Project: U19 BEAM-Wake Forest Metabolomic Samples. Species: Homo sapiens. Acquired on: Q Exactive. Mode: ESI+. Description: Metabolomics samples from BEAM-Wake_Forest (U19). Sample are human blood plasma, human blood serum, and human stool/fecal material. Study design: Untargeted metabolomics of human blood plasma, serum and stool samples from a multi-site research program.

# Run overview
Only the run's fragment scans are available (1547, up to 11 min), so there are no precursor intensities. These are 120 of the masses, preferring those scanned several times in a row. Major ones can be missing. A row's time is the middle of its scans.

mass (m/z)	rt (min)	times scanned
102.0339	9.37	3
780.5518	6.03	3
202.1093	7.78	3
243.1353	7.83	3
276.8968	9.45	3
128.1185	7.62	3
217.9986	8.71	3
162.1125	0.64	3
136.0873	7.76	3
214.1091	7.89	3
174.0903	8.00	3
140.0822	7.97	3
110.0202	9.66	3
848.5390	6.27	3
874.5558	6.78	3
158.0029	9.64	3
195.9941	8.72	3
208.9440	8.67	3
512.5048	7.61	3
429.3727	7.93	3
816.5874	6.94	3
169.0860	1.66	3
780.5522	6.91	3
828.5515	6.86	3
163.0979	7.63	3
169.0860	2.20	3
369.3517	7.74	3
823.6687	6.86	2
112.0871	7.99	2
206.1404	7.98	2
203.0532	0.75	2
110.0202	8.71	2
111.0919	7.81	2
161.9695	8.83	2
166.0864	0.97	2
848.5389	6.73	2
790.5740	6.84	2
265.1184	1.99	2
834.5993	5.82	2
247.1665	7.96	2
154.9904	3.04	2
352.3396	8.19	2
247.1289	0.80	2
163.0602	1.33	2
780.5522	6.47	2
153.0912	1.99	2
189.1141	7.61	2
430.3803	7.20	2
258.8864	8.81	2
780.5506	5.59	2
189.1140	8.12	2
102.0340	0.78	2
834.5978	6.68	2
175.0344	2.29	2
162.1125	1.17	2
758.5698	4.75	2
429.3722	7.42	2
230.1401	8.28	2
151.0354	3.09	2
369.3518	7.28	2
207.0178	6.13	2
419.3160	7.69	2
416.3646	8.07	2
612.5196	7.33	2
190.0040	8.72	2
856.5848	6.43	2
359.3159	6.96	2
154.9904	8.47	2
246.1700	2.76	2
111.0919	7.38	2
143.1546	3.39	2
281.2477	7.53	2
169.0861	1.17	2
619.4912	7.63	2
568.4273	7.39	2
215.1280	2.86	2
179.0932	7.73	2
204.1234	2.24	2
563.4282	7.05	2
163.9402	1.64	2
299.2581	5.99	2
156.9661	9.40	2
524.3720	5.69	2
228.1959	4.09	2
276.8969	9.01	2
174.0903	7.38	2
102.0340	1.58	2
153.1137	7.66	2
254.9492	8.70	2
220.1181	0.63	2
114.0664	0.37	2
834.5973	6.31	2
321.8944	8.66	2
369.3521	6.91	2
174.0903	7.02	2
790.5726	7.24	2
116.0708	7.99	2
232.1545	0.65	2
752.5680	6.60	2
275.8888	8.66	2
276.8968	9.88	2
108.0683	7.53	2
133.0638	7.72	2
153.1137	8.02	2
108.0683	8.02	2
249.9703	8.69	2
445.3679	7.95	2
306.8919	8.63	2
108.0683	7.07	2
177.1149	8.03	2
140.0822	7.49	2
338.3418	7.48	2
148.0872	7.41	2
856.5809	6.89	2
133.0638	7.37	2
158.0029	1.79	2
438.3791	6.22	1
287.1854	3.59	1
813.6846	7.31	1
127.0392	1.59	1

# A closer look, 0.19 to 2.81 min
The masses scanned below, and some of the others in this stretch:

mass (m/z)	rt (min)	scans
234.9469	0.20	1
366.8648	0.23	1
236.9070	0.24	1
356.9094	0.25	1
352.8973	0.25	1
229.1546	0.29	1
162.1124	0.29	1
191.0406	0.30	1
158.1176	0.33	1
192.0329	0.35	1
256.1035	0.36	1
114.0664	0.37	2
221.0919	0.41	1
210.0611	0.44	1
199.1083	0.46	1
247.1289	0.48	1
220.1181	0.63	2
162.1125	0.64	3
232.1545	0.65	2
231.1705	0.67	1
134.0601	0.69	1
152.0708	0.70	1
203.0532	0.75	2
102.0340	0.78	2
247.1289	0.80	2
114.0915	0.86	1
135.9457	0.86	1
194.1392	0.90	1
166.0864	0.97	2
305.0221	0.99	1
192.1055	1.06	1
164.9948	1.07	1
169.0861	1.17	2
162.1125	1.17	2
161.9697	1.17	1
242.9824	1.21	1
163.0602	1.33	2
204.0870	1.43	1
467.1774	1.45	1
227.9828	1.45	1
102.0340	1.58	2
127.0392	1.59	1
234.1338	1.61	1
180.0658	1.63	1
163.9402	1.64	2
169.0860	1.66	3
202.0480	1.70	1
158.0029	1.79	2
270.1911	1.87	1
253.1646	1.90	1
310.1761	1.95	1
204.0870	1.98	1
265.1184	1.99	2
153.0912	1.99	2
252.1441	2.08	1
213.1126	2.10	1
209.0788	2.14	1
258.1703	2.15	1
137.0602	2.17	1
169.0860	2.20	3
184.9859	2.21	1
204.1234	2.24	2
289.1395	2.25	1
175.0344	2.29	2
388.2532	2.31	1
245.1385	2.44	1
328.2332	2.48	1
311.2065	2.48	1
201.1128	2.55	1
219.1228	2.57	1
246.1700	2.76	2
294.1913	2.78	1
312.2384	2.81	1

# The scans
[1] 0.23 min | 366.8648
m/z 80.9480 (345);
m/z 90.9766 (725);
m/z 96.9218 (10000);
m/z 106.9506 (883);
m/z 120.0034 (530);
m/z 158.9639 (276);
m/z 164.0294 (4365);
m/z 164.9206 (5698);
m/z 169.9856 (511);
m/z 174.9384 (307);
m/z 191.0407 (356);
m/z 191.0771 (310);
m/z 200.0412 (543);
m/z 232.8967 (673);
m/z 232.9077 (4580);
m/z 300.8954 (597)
Reads as inorganic or metal-containing ion.

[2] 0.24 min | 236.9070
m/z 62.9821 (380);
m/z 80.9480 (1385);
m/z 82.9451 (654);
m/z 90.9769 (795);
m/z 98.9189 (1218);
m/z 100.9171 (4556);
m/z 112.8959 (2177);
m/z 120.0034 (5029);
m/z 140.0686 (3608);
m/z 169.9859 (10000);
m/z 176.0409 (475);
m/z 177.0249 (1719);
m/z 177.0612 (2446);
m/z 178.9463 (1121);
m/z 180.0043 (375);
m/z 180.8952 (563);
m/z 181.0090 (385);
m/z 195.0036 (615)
Reads as inorganic or metal-containing ion. This scan alone may not settle the call.

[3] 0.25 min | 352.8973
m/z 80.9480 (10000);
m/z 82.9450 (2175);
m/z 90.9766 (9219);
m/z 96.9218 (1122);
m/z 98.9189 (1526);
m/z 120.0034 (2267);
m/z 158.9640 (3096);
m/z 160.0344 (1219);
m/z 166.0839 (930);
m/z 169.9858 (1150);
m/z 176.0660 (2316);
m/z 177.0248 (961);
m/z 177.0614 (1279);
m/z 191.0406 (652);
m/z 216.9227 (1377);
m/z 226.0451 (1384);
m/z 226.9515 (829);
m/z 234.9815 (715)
Reads as inorganic or metal-containing ion.

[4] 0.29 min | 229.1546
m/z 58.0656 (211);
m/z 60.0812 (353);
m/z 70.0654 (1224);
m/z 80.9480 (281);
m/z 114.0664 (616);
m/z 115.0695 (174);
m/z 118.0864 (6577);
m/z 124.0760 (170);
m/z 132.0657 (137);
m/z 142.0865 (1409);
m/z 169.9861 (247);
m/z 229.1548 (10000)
Ion formula C11H21N2O3+; adduct and structure open. Likely class: Carboxylic acids and derivatives.
Assigned peaks:
m/z 229.1548 C11H21N2O3+ (precursor)
m/z 142.0865 C7H12NO2+ (loss of C4H9NO)
m/z 118.0864 C5H12NO2+
m/z 70.0654 C4H8N+
m/z 60.0812 C3H10N+
Possible structures (probability):
Tmap, CC(C(=O)N1CCCC1C(=O)[O-])[N+](C)(C)C as [M]+ (0.24)
C[N+](C)(C)CC(=O)N1CCCCC1C(=O)O as [M]+ (in silico) (0.04)
C[N+](C)(C)CCC(=O)N1CCCC1C(=O)O as [M]+ (in silico) (0.03)
none of these (0.69)

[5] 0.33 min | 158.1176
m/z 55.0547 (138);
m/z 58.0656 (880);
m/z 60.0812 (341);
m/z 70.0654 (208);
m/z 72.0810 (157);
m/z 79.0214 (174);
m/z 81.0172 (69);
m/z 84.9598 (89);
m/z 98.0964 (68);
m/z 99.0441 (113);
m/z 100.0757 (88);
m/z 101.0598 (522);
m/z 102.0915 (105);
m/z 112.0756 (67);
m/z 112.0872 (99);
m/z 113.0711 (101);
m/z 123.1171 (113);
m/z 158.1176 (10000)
Ion formula C8H16NO2+; adduct and structure open.
Assigned peaks:
m/z 158.1176 C8H16NO2+ (precursor)
m/z 112.0756 C6H10NO+ (loss of C2H6O)
m/z 102.0915 C5H12NO+ (loss of C3H4O)
m/z 101.0598 C5H9O2+ (loss of C3H7N)
m/z 100.0757 C5H10NO+ (loss of C3H6O)
m/z 99.0441 C5H7O2+ (loss of C3H9N)
m/z 98.0964 C6H12N+ (loss of C2H4O2)
m/z 72.0810 C4H10N+ (loss of C4H6O2)
m/z 70.0654 C4H8N+ (loss of C4H8O2)
m/z 60.0812 C3H10N+ (loss of C5H6O2)
m/z 58.0656 C3H8N+
m/z 55.0547 C4H7+

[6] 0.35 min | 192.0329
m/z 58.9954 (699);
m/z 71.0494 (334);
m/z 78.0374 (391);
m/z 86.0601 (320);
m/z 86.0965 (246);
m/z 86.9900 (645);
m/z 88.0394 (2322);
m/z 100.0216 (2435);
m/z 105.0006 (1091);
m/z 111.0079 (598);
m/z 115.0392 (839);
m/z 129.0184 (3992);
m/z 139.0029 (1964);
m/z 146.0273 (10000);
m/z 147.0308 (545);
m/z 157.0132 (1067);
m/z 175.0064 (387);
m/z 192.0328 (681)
Likely formula C6H9NO4S ([M+H]+, ion C6H10NO4S+). Likely class: Carboxylic acids and derivatives.
Assigned peaks:
m/z 192.0328 C6H10NO4S+ (precursor)
m/z 146.0273 C5H8NO2S+ (loss of CH2O2)
m/z 129.0184 C5H5O4+ (loss of CH5NS)
m/z 115.0392 C5H7O3+ (loss of CH3NOS)
m/z 111.0079 C5H3O3+
m/z 105.0006 C3H5O2S+ (loss of C3H5NO2)
m/z 100.0216 C4H6NS+ (loss of C2H4O4)
m/z 88.0394 C3H6NO2+
m/z 86.9900 C3H3OS+
m/z 58.9954 C2H3S+
Possible structures for C6H9NO4S [M+H]+ (probability):
2-methyl-1,3-thiazolidine-2,4-dicarboxylic acid, CC1(C(=O)O)NC(C(=O)O)CS1 (0.45)
2-(carboxymethyl)-1,3-thiazolidine-4-carboxylic acid, O=C(O)CC1NC(C(=O)O)CS1 (0.16)
thiomorpholine-3,5-dicarboxylic acid, O=C(O)C1CSCC(C(=O)O)N1 (0.07)
none of these (0.32)

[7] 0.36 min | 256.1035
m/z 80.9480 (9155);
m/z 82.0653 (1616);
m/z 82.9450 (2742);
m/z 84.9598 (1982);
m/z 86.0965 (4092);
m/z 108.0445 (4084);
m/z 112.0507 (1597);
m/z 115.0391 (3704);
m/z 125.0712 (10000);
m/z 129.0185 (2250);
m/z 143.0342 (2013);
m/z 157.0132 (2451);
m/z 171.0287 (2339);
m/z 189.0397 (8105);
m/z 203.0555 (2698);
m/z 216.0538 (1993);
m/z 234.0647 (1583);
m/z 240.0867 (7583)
Ion formula C8H18NO8+; adduct and structure open. This scan alone may not settle the call.

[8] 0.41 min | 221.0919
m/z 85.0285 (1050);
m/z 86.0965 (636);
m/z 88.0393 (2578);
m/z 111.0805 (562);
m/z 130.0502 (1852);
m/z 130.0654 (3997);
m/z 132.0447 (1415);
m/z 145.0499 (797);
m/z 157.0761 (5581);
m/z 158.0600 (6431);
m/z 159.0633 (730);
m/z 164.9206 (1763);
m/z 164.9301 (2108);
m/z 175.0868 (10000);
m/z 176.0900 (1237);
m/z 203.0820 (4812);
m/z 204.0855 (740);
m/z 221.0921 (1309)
Likely formula C11H12N2O3 ([M+H]+, ion C11H13N2O3+).
Assigned peaks:
m/z 221.0921 C11H13N2O3+ (precursor)
m/z 203.0820 C11H11N2O2+ (loss of H2O)
m/z 175.0868 C10H11N2O+ (loss of CH2O2)
m/z 158.0600 C10H8NO+ (loss of CH5NO2)
m/z 157.0761 C10H9N2+ (loss of CH2O2 + H2O)
m/z 132.0447 C8H6NO+ (loss of C3H7NO2)
m/z 130.0654 C9H8N+ (loss of C2H5NO3)
m/z 130.0502 C5H8NO3+ (loss of C6H5N)
m/z 111.0805 C7H11O+
m/z 88.0393 C3H6NO2+
m/z 85.0285 C4H5O2+
Possible structures for C11H12N2O3 [M+H]+ (probability):
Oxindolylalanine, NC(CC1C(=O)Nc2ccccc21)C(=O)O (0.33)
O=C(O)C1CC2(O)c3ccccc3NC2N1 (0.12)
O=CC1CC2(O)c3ccccc3NC2(O)N1 (0.05)
none of these (0.50)

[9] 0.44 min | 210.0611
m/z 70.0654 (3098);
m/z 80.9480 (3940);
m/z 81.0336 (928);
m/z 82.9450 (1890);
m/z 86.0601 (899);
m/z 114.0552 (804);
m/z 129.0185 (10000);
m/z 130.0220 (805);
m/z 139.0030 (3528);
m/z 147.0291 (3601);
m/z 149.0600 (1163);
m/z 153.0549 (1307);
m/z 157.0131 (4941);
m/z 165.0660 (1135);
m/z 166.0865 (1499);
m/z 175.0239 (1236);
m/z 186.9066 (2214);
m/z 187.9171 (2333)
Ion formula C6H12NO7+; adduct and structure open.
Assigned peaks:
m/z 175.0239 C6H7O6+ (loss of H2O + NH3)
m/z 157.0131 C6H5O5+ (loss of 2 H2O + NH3)
m/z 147.0291 C5H7O5+ (loss of CH5NO2)
m/z 129.0185 C5H5O4+
m/z 81.0336 C5H5O+

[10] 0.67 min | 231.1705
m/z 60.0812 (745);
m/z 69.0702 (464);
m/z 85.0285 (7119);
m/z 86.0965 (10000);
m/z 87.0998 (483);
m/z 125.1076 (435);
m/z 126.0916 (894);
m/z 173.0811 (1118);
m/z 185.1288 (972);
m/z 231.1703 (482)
Likely formula C11H22N2O3 ([M+H]+, ion C11H23N2O3+). Likely class: Carboxylic acids and derivatives.
Assigned peaks:
m/z 231.1703 C11H23N2O3+ (precursor)
m/z 185.1288 C9H17N2O2+ (loss of C2H6O)
m/z 126.0916 C7H12NO+
m/z 125.1076 C7H13N2+
m/z 86.0965 C5H12N+
m/z 85.0285 C4H5O2+
m/z 69.0702 C5H9+
m/z 60.0812 C3H10N+
Possible structures for C11H22N2O3 [M+H]+ (probability):
H-Ile-Val-OH, CCC(C)C(N)C(=O)NC(C(=O)O)C(C)C (0.11)
Leucylvaline, CC(C)CC(N)C(=O)NC(C(=O)O)C(C)C (0.05)
none of these (0.84)

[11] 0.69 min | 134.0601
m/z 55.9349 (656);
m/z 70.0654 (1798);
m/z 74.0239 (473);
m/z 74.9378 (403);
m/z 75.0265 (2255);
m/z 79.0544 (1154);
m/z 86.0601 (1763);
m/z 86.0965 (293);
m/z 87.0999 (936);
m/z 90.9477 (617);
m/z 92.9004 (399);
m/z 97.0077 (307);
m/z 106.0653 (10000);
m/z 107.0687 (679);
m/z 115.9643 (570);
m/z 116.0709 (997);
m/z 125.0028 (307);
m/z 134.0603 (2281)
Likely formula C8H7NO ([M+H]+, ion C8H8NO+).
Assigned peaks:
m/z 134.0603 C8H8NO+ (precursor)
m/z 106.0653 C7H8N+ (loss of CO)
m/z 79.0544 C6H7+ (loss of C2HNO)

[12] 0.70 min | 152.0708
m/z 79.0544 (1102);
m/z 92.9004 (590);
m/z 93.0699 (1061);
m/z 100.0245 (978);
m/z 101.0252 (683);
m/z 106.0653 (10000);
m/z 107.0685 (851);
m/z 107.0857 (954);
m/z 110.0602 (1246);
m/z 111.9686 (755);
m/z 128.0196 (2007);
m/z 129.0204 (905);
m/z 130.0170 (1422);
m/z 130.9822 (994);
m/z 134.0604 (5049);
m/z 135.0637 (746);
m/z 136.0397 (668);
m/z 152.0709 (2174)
Likely formula C8H9NO2 ([M+H]+, ion C8H10NO2+).
Assigned peaks:
m/z 152.0709 C8H10NO2+ (precursor)
m/z 136.0397 C7H6NO2+ (loss of CH4)
m/z 134.0604 C8H8NO+ (loss of H2O)
m/z 110.0602 C6H8NO+ (loss of C2H2O)
m/z 106.0653 C7H8N+ (loss of CH2O2)
m/z 93.0699 C7H9+ (loss of CHNO2)
m/z 79.0544 C6H7+ (loss of C2H3NO2)
Possible structures for C8H9NO2 [M+H]+ (probability):
2-Amino-3-methylbenzoic acid, Cc1cccc(C(=O)O)c1N (0.07)
2-Aminophenylacetic acid, Nc1ccccc1CC(=O)O (0.05)
Indoline-5,6-diol, Oc1cc2c(cc1O)NCC2 (0.03)
none of these (0.85)

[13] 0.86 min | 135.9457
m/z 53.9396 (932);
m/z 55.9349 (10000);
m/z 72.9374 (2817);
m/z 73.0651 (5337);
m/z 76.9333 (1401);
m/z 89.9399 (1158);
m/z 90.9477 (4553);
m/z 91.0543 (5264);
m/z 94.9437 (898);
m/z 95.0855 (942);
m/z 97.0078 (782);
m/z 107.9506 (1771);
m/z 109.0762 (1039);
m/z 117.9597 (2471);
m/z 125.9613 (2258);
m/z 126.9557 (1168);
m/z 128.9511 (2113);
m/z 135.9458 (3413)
Reads as iron adduct ion (FeC2H3NONa+).

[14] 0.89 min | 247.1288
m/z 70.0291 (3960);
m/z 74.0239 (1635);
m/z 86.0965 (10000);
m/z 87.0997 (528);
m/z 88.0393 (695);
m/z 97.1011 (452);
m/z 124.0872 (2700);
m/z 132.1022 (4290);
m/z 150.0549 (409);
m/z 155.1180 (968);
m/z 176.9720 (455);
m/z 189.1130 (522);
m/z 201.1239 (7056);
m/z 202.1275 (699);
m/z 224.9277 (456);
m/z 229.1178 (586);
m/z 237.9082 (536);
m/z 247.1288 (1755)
Likely formula C10H18N2O5 ([M+H]+, ion C10H19N2O5+).
Assigned peaks:
m/z 247.1288 C10H19N2O5+ (precursor)
m/z 229.1178 C10H17N2O4+ (loss of H2O)
m/z 201.1239 C9H17N2O3+ (loss of CH2O2)
m/z 189.1130 C9H17O4+ (loss of CH2N2O)
m/z 155.1180 C8H15N2O+ (loss of C2H4O4)
m/z 150.0549 C8H8NO2+
m/z 132.1022 C6H14NO2+
m/z 97.1011 C7H13+
m/z 88.0393 C3H6NO2+
m/z 86.0965 C5H12N+
m/z 74.0239 C2H4NO2+
m/z 70.0291 C3H4NO+
Possible structures for C10H18N2O5 [M+H]+ (probability):
beta-Aspartylleucine, CC(C)CC(NC(=O)CC(N)C(=O)O)C(=O)O (0.43)
Asp-Ile, CCC(C)C(NC(=O)C(N)CC(=O)O)C(=O)O (0.03)
none of these (0.54)

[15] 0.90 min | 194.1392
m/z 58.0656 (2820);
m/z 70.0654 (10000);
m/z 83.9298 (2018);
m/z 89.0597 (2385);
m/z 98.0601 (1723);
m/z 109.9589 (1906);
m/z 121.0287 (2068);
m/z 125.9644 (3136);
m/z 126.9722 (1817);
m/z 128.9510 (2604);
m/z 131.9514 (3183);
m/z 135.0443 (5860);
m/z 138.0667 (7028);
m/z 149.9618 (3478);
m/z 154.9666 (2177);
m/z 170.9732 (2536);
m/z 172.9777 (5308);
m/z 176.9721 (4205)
Low-mass fragments fit 89.0597 C4H9O2+, 58.0656 C3H8N+. Possible markers: 89.0597 (polyethylene glycol unit). No formula scored well. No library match.

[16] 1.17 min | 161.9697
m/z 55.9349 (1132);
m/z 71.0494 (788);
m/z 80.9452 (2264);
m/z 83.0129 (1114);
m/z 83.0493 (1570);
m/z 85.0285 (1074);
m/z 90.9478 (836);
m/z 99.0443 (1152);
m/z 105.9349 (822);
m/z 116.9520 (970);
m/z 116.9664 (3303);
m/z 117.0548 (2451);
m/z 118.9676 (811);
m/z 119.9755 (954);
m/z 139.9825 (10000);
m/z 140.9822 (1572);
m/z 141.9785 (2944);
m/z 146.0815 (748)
Reads as inorganic or metal-containing ion.

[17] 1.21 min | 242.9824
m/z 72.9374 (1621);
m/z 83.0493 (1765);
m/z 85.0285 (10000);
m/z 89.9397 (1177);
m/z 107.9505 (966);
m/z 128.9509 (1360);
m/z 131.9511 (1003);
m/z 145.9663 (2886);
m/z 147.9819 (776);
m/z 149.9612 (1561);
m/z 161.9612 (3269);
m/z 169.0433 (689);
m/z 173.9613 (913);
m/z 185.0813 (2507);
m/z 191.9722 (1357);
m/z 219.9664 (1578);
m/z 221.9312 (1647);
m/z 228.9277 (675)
Reads as inorganic or metal-containing ion.

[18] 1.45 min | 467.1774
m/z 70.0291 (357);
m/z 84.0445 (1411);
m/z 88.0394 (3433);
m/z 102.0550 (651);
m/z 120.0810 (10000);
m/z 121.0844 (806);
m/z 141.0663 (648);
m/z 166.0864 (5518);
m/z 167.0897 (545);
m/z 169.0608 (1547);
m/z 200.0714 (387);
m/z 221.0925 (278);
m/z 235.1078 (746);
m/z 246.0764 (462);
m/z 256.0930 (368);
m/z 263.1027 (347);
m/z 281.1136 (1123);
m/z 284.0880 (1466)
Likely formula C20H26N4O9 ([M+H]+, ion C20H27N4O9+). Likely class: Polypeptides.
Assigned peaks:
m/z 284.0880 C11H14N3O6+
m/z 281.1136 C13H17N2O5+
m/z 246.0764 C13H12NO4+
m/z 235.1078 C12H15N2O3+
m/z 169.0608 C7H9N2O3+
m/z 166.0864 C9H12NO2+
m/z 141.0663 C6H9N2O2+
m/z 120.0810 C8H10N+
m/z 102.0550 C4H8NO2+
m/z 88.0394 C3H6NO2+
m/z 84.0445 C4H6NO+
Possible structures for C20H26N4O9 [M+H]+ (probability):
NC(CCC(=O)O)C(=O)NCC(=O)NC(CC(=O)O)C(=O)NC(Cc1ccccc1)C(=O)O (in silico) (0.20)
none of these (0.80)

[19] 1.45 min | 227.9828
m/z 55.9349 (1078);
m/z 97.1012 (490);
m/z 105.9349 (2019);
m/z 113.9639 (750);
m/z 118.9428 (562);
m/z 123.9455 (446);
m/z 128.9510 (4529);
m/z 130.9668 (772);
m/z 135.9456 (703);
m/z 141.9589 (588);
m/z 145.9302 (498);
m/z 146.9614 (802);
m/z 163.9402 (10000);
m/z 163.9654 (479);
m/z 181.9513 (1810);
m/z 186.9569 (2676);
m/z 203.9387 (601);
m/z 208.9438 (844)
Reads as inorganic or metal-containing ion.

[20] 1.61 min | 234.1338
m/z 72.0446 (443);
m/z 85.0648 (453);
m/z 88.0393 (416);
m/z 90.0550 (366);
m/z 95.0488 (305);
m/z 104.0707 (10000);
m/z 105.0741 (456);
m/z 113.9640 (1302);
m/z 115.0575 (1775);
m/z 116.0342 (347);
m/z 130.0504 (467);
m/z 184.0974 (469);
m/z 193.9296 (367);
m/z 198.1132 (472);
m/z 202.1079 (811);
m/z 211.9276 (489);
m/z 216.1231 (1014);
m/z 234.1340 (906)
Likely formula C10H19NO5 ([M+H]+, ion C10H20NO5+). Likely class: Carboxylic acids and derivatives.
Assigned peaks:
m/z 234.1340 C10H20NO5+ (precursor)
m/z 216.1231 C10H18NO4+ (loss of H2O)
m/z 202.1079 C9H16NO4+ (loss of CH4O)
m/z 198.1132 C10H16NO3+ (loss of 2 H2O)
m/z 184.0974 C9H14NO3+
m/z 130.0504 C5H8NO3+
m/z 104.0707 C4H10NO2+
m/z 88.0393 C3H6NO2+
m/z 85.0648 C5H9O+
m/z 72.0446 C3H6NO+
Possible structures for C10H19NO5 [M+H]+ (probability):
Methyl pantothenate, COC(=O)CCNC(=O)C(O)C(C)(C)CO (0.44)
none of these (0.56)

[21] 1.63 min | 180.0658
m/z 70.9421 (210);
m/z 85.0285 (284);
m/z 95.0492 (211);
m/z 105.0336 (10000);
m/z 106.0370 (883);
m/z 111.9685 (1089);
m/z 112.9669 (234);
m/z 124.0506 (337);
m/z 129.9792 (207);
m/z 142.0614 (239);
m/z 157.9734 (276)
Ion formula C9H10NO3+; adduct and structure open. Likely class: Benzene and substituted derivatives.
Assigned peaks:
m/z 105.0336 C7H5O+ (loss of C2H5NO2)

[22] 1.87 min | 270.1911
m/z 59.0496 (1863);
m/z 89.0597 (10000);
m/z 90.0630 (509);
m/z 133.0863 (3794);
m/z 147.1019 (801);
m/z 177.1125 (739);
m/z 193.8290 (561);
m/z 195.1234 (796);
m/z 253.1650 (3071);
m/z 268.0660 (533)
Likely formula C11H24O6 ([M+NH4]+, ion C11H28NO6+). Likely class: Organooxygen compounds.
Assigned peaks:
m/z 253.1650 C11H25O6+ (loss of NH3)
m/z 195.1234 C8H19O5+ (loss of C3H9NO)
m/z 177.1125 C8H17O4+
m/z 147.1019 C7H15O3+
m/z 133.0863 C6H13O3+
m/z 89.0597 C4H9O2+
m/z 59.0496 C3H7O+
Possible structures for C11H24O6 [M+NH4]+ (probability):
CC(CO)OCCOCCOCCOCCO (in silico) (0.10)
CC(O)COCCOCCOCCOCCO (0.10)
2,5,8,11,14-Pentaoxahexadecan-16-ol, COCCOCCOCCOCCOCCO (0.07)
none of these (0.73)

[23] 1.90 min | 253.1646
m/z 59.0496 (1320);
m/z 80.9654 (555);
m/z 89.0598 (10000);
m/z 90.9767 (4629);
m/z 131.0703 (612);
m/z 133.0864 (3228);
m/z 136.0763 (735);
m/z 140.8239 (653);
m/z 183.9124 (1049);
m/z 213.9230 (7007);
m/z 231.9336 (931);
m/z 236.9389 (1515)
Appears at about the same time as scan 22, and together they fit one molecule, C11H24O6, as [M+NH4]+ there and [M+H]+ here. That would make the ion C11H25O6+.
Assigned peaks:
m/z 133.0864 C6H13O3+
m/z 131.0703 C6H11O3+
m/z 89.0598 C4H9O2+
m/z 59.0496 C3H7O+
Possible structures for C11H24O6 [M+H]+ (probability):
OCCCOCCOCCOCCOCCO (in silico) (0.10)
2,5,8,11,14-Pentaoxahexadecan-16-ol, COCCOCCOCCOCCOCCO (0.05)
none of these (0.85)

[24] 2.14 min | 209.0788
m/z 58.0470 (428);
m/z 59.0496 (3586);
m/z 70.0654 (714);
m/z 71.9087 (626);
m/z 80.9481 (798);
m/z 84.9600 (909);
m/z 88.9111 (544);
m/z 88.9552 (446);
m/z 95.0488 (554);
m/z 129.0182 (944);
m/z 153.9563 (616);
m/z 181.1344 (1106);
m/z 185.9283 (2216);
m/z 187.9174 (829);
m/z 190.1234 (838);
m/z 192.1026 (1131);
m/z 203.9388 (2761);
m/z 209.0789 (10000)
Low-mass fragments fit 129.0182 C5H5O4+, 95.0488 C6H7O+, 70.0654 C4H8N+, 59.0496 C3H7O+. Possible markers: 70.0654 (proline immonium). No formula scored well. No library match.

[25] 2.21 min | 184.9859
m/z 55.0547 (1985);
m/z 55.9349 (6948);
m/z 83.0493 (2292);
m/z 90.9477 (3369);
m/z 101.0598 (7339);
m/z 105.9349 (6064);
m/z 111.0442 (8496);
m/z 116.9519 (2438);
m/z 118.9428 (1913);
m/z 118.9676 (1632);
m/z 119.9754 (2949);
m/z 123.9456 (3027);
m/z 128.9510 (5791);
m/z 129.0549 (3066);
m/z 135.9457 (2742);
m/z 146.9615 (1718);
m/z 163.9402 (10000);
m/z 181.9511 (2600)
Reads as inorganic or metal-containing ion.

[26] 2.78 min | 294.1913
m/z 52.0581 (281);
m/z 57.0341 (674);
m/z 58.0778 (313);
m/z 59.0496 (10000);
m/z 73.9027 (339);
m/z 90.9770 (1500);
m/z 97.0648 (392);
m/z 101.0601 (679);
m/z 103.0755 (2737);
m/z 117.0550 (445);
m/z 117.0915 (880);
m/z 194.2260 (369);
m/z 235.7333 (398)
Ion formula probably C13H28NO6+.
Assigned peaks:
m/z 117.0915 C6H13O2+
m/z 117.0550 C5H9O3+
m/z 103.0755 C5H11O2+
m/z 101.0601 C5H9O2+
m/z 59.0496 C3H7O+
m/z 57.0341 C3H5O+

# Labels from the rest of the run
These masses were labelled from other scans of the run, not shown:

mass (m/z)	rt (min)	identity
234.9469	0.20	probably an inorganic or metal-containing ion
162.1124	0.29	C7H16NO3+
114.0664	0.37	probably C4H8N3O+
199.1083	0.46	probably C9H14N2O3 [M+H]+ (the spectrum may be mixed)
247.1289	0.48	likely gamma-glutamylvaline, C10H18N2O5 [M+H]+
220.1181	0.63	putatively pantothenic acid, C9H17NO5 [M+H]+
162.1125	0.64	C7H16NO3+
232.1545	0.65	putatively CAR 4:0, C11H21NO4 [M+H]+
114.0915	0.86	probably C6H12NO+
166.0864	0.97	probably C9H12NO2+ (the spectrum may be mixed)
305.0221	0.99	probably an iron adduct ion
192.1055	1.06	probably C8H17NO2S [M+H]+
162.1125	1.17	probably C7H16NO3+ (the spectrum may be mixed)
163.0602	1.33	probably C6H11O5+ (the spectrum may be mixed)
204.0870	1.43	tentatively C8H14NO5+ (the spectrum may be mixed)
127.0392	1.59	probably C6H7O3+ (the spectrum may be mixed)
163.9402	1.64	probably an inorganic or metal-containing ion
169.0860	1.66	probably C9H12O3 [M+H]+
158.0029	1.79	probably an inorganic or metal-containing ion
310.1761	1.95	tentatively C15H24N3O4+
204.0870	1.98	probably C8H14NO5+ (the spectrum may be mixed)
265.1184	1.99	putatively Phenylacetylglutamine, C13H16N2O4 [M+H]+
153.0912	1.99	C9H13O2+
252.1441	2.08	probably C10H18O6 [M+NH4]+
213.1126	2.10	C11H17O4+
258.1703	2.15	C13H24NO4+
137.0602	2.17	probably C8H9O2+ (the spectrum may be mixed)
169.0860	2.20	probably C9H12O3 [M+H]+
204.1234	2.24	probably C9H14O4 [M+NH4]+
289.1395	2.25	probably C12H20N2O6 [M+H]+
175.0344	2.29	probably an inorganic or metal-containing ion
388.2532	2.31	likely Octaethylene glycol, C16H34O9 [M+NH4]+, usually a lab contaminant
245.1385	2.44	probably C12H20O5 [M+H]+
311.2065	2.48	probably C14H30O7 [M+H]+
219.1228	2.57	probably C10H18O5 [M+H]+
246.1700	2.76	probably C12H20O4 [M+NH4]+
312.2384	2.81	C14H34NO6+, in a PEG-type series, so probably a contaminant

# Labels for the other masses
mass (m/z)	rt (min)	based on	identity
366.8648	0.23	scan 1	probably an inorganic or metal-containing ion
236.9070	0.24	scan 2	probably an inorganic or metal-containing ion
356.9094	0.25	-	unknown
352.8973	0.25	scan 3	probably an inorganic or metal-containing ion
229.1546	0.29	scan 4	C11H21N2O3+
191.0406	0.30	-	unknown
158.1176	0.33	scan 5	C8H16NO2+
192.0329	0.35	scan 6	probably C6H9NO4S [M+H]+
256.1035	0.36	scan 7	probably C8H18NO8+
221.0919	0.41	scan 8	probably C11H12N2O3 [M+H]+
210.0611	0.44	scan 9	C6H12NO7+
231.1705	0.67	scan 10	probably C11H22N2O3 [M+H]+
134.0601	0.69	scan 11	probably C8H7NO [M+H]+
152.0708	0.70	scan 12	probably C8H9NO2 [M+H]+
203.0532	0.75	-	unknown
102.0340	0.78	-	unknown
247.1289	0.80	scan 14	probably C10H18N2O5 [M+H]+
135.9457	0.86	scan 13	probably an iron adduct ion
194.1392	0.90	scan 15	unknown
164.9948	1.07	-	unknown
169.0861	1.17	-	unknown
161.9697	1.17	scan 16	probably an inorganic or metal-containing ion
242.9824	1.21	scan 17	probably an inorganic or metal-containing ion
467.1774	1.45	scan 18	probably C20H26N4O9 [M+H]+
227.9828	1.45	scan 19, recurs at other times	probably an inorganic or metal-containing ion (perhaps background, or a peak's tail)
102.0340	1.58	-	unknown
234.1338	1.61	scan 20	probably C10H19NO5 [M+H]+
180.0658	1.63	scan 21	C9H10NO3+
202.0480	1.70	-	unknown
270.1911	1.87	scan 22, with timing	probably [M+NH4]+ of the molecule that gives 253.1646 (C11H24O6)
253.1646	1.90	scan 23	probably C11H24O6 [M+H]+
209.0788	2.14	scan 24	unknown
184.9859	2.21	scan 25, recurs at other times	probably an inorganic or metal-containing ion (perhaps background, or a peak's tail)
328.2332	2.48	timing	probably [M+NH4]+ of the molecule that gives 311.2065 (C14H30O7)
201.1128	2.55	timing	probably [M+H-H2O]+ of the molecule that gives 219.1228 (C10H18O5)
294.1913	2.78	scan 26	tentatively C13H28NO6+

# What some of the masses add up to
- At 1.90 min, 2 masses probably come from one molecule, C11H24O6: 253.1646 [M+H]+ and 270.1911 [M+NH4]+.
- At 2.48 min, 2 masses probably come from one molecule, C14H30O7: 311.2065 [M+H]+ and 328.2332 [M+NH4]+.
- At 2.57 min, 2 masses probably come from one molecule, C10H18O5: 219.1228 [M+H]+ and 201.1128 [M+H-H2O]+.